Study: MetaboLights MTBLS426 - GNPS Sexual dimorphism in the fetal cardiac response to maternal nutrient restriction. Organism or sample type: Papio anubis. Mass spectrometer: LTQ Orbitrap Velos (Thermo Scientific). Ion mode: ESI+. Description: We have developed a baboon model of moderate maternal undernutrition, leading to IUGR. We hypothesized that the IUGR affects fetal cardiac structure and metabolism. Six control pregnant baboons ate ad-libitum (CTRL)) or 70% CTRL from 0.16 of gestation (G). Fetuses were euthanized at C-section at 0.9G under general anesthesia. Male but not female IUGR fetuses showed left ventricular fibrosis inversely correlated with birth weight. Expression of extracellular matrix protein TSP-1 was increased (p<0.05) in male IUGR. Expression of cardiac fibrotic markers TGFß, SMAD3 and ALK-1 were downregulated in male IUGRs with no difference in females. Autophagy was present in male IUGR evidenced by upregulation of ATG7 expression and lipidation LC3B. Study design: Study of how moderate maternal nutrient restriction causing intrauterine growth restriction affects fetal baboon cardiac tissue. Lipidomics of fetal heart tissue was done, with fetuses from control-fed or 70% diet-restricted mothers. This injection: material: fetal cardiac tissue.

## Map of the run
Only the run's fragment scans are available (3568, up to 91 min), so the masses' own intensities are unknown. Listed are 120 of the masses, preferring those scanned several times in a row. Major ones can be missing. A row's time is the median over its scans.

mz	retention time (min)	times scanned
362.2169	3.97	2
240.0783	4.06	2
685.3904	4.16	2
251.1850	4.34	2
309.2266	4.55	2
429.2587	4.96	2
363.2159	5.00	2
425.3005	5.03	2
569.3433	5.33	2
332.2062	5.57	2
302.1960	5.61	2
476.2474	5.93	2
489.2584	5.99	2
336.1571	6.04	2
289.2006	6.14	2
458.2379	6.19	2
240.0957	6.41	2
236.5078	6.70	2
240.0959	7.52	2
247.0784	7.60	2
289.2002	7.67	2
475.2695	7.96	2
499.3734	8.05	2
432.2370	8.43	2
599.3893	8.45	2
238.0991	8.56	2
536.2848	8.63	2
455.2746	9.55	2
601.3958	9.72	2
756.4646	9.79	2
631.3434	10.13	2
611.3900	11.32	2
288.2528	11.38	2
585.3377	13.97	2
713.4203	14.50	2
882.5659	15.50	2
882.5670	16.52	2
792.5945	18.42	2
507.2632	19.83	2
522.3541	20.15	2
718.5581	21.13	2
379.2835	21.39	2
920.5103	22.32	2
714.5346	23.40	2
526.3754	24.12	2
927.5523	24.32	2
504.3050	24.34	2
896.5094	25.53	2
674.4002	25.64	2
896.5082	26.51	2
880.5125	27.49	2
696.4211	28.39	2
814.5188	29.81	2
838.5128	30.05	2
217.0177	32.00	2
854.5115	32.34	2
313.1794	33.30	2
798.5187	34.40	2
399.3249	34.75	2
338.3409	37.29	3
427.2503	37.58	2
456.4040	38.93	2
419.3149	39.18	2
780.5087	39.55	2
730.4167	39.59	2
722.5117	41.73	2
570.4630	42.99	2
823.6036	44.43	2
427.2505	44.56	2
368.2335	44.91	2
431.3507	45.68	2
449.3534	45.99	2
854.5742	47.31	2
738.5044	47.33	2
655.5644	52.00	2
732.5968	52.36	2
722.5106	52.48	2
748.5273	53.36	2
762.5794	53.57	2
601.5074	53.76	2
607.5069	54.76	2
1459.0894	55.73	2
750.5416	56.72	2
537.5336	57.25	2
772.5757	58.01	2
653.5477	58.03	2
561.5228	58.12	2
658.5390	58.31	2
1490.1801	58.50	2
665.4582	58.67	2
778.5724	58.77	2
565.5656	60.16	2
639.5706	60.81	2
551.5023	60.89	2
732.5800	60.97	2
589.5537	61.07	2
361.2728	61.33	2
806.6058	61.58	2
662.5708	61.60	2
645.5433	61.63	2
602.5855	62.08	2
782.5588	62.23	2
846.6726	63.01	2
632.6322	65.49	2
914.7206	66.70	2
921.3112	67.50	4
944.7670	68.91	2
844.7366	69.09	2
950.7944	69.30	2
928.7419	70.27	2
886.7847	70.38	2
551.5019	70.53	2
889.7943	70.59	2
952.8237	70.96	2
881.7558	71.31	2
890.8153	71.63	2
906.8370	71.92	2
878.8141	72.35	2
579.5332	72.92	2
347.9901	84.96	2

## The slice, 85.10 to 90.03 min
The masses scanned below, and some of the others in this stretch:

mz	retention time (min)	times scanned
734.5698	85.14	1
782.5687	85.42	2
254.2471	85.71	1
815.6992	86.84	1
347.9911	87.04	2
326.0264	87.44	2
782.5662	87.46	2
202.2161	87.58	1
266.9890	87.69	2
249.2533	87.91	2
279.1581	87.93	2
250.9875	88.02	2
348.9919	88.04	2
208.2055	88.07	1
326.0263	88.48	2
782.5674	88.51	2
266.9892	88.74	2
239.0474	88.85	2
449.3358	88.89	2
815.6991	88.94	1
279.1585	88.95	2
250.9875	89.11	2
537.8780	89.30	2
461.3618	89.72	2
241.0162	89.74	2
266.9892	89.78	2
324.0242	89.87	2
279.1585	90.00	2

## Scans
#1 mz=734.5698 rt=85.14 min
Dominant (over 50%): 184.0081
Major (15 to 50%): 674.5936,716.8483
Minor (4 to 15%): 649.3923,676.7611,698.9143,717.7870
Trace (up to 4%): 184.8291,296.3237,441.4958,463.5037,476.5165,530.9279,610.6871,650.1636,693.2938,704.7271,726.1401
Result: Ion formula probably C40H81NO8P+.

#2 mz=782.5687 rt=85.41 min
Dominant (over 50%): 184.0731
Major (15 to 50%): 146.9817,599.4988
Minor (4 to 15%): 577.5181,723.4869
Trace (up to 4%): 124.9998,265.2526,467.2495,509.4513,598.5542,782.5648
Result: Ion formula C42H82NNaO8P+; adduct and structure open. Estimated probability 0.97.
Peak formulas, by exact mass: 146.9817: C2H5NaO4P+ | 599.4988: C37H68NaO4+ | 782.5648: C42H82NNaO8P+ precursor

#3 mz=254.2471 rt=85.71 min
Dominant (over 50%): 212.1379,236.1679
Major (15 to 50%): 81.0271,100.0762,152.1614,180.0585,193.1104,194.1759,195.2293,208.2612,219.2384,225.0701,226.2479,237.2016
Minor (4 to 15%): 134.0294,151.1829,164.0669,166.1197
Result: Ion formula probably C16H32NO+. Some main peaks are unassigned, so the spectrum may be mixed.

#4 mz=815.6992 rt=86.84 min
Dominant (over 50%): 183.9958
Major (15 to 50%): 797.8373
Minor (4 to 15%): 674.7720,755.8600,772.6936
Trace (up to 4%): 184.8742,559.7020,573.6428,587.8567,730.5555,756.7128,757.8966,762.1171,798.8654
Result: Ion formula probably C47H96N2O6P+. Another ion of the same compound would help confirm this.

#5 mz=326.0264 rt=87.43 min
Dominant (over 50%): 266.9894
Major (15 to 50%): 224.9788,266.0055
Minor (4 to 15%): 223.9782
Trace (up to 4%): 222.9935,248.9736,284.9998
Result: Losses from the precursor: C2H4O2 to 266.0055. Formula candidates: C14H7F3NO5+ 0.35; C12H12N3O4S2+ 0.09.

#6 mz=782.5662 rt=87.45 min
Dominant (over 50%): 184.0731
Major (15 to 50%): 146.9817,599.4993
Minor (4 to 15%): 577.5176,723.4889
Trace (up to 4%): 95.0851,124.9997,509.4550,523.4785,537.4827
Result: Ion formula C42H82NNaO8P+; adduct and structure open. Estimated probability 0.97. Class: Glycerophospholipids.
Peak formulas, by exact mass: 146.9817: C2H5NaO4P+ | 599.4993: C37H68NaO4+

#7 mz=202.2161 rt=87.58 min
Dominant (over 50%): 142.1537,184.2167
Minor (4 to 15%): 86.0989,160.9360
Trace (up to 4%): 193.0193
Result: Ion formula probably C12H28NO+. Some main peaks are unassigned, so the spectrum may be mixed.

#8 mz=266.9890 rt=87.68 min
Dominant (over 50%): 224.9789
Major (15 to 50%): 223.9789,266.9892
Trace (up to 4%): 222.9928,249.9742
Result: Likely inorganic or metal-containing ion. Estimated probability 0.80.

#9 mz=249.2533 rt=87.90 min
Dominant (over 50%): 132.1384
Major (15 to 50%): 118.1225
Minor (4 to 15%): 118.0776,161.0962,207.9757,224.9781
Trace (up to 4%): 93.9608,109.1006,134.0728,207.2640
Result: Low-mass fragments fit 132.1384 C7H18NO+, 118.1225 C6H16NO+.

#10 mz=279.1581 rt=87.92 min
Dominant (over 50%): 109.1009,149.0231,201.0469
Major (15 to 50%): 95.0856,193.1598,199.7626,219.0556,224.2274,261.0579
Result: Ion C16H23O4+, likely [M+H]+ of C16H22O4; structure open.

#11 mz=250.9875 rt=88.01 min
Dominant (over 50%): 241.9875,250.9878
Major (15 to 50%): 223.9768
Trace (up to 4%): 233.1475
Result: Likely inorganic or metal-containing ion. This scan alone may not settle the call. Estimated probability 0.78.

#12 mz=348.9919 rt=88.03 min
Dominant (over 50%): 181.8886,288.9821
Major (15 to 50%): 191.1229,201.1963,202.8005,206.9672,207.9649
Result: Likely inorganic or metal-containing ion. Estimated probability 0.65.

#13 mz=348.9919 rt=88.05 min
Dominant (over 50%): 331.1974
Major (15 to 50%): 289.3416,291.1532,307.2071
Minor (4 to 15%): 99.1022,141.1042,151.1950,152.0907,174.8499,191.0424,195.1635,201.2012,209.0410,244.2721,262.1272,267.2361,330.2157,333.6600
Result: No confident match or formula.

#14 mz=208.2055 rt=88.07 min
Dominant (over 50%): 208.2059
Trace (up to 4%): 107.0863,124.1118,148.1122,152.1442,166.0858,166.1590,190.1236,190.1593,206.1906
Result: Ion formula probably C14H26N+.

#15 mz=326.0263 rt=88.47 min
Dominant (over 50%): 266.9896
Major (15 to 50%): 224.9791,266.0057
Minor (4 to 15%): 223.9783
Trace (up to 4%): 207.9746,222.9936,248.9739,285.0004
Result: Losses from the precursor: C2H4O2 to 266.0057. Formula candidates: C12H12N3O4S2+ 0.09.

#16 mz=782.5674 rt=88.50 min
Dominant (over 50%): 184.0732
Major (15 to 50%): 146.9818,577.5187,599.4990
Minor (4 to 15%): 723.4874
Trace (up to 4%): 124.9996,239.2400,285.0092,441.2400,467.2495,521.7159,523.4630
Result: Ion formula C42H82NNaO8P+; adduct and structure open. Estimated probability 0.97.
Peak formulas, by exact mass: 146.9818: C2H5NaO4P+ | 599.4990: C37H68NaO4+

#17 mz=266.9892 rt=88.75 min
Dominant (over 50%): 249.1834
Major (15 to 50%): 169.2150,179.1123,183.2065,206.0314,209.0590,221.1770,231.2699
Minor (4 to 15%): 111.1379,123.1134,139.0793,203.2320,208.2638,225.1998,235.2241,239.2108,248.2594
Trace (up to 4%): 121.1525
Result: Likely inorganic or metal-containing ion. This scan alone may not settle the call. Estimated probability 0.78.

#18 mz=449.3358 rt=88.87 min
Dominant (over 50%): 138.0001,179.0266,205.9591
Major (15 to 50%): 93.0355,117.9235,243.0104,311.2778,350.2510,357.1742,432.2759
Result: Ion formula probably C26H45N2O4+. This scan alone may not settle the call.

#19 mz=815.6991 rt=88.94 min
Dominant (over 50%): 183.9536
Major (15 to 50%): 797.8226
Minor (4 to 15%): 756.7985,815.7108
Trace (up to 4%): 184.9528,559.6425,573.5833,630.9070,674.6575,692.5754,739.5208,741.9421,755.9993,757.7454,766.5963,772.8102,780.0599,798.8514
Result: Ion formula probably C47H96N2O6P+. Some main peaks are unassigned, so the spectrum may be mixed.

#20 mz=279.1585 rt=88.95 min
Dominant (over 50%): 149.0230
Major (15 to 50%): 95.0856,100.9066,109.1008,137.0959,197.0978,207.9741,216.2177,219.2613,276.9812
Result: Ion C16H23O4+, likely [M+H]+ of C16H22O4; structure open. Estimated probability 0.91. Class: Benzene and substituted derivatives.
Possible structures for C16H22O4 [M+H]+ (probability): 0.30 Dibutyl phthalate, CCCCOC(=O)c1ccccc1C(=O)OCCCC | 0.03 Diisobutyl phthalate, CC(C)COC(=O)c1ccccc1C(=O)OCC(C)C | 0.67 not listed
Peak formulas, by exact mass: 95.0856: C7H11+ | 109.1008: C8H13+ | 137.0959: C9H13O+ | 149.0230: C8H5O3+

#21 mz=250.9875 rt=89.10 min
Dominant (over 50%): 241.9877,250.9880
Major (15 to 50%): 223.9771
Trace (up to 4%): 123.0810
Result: Likely inorganic or metal-containing ion. Estimated probability 0.80.

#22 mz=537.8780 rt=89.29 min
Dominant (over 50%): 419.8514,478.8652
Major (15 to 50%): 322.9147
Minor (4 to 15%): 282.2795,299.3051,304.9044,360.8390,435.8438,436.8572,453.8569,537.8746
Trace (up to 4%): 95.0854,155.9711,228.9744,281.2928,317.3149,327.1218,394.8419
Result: Likely inorganic or metal-containing ion. Estimated probability 0.80.

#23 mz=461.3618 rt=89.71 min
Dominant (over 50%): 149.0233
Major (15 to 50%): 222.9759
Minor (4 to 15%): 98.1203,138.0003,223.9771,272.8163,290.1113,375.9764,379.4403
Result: Ion C29H49O4+, likely [M+H]+ of C29H48O4; structure open. Estimated probability 0.84. Class: Benzene and substituted derivatives.
Possible structures for C29H48O4 [M+H]+ (probability): 0.15 1-O-decyl 2-O-undecyl benzene-1,2-dicarboxylate, CCCCCCCCCCCOC(=O)c1ccccc1C(=O)OCCCCCCCCCC | 0.05 2-henicosoxycarbonylbenzoic acid, CCCCCCCCCCCCCCCCCCCCCOC(=O)c1ccccc1C(=O)O | 0.04 1-O-octyl 2-O-tridecyl benzene-1,2-dicarboxylate, CCCCCCCCCCCCCOC(=O)c1ccccc1C(=O)OCCCCCCCC | 0.76 not listed
Peak formulas, by exact mass: 149.0233: C8H5O3+

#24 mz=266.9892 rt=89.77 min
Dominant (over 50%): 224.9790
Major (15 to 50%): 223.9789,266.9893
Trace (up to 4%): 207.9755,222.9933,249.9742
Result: Likely inorganic or metal-containing ion. Estimated probability 0.80.

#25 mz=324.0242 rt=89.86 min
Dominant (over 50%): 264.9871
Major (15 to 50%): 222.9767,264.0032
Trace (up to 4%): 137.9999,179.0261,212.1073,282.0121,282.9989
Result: Losses from the precursor: C2H4O2 to 264.0032. Formula candidates: C8H16KNO8P+ 0.09.

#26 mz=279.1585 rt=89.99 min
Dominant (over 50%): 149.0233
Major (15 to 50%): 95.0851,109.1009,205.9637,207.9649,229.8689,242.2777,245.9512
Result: Ion C16H23O4+, likely [M+H]+ of C16H22O4; structure open. Estimated probability 0.95. Class: Benzene and substituted derivatives.
Peak formulas, by exact mass: 95.0851: C7H11+ | 109.1009: C8H13+ | 149.0233: C8H5O3+

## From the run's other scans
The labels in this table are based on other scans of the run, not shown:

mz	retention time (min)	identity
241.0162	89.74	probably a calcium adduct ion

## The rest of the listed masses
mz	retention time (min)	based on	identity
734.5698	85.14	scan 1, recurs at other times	tentatively C40H81NO8P+ (perhaps background, or a peak's tail)
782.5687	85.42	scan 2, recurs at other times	C42H82NNaO8P+ (perhaps background, or a peak's tail)
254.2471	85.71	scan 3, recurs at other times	tentatively C16H32NO+ (the spectrum may be mixed) (perhaps background, or a peak's tail)
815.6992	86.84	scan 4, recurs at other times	tentatively C47H96N2O6P+ (perhaps background, or a peak's tail)
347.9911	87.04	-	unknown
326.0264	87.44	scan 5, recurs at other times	unknown (perhaps background, or a peak's tail)
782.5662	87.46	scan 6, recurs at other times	C42H82NNaO8P+ (perhaps background, or a peak's tail)
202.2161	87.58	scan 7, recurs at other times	tentatively C12H28NO+ (the spectrum may be mixed) (perhaps background, or a peak's tail)
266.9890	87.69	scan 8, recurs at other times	probably an inorganic or metal-containing ion (perhaps background, or a peak's tail)
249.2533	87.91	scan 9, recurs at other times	unknown (perhaps background, or a peak's tail)
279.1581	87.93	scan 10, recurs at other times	probably C16H22O4 [M+H]+ (perhaps background, or a peak's tail)
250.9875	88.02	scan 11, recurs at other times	probably an inorganic or metal-containing ion (perhaps background, or a peak's tail)
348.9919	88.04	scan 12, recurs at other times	probably an inorganic or metal-containing ion (perhaps background, or a peak's tail)
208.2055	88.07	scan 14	tentatively C14H26N+
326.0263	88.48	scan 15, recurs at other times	unknown (perhaps background, or a peak's tail)
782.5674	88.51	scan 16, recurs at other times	C42H82NNaO8P+ (perhaps background, or a peak's tail)
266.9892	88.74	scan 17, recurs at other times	probably an inorganic or metal-containing ion (perhaps background, or a peak's tail)
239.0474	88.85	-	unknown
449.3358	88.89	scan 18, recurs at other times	tentatively C26H45N2O4+ (perhaps background, or a peak's tail)
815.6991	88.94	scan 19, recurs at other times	tentatively C47H96N2O6P+ (the spectrum may be mixed) (perhaps background, or a peak's tail)
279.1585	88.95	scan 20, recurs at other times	probably C16H22O4 [M+H]+ (perhaps background, or a peak's tail)
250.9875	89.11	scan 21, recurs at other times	probably an inorganic or metal-containing ion (perhaps background, or a peak's tail)
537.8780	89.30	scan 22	probably an inorganic or metal-containing ion
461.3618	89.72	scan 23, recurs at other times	probably C29H48O4 [M+H]+ (perhaps background, or a peak's tail)
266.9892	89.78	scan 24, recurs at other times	probably an inorganic or metal-containing ion (perhaps background, or a peak's tail)
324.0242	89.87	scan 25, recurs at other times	unknown (perhaps background, or a peak's tail)
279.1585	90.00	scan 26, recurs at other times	probably C16H22O4 [M+H]+ (perhaps background, or a peak's tail)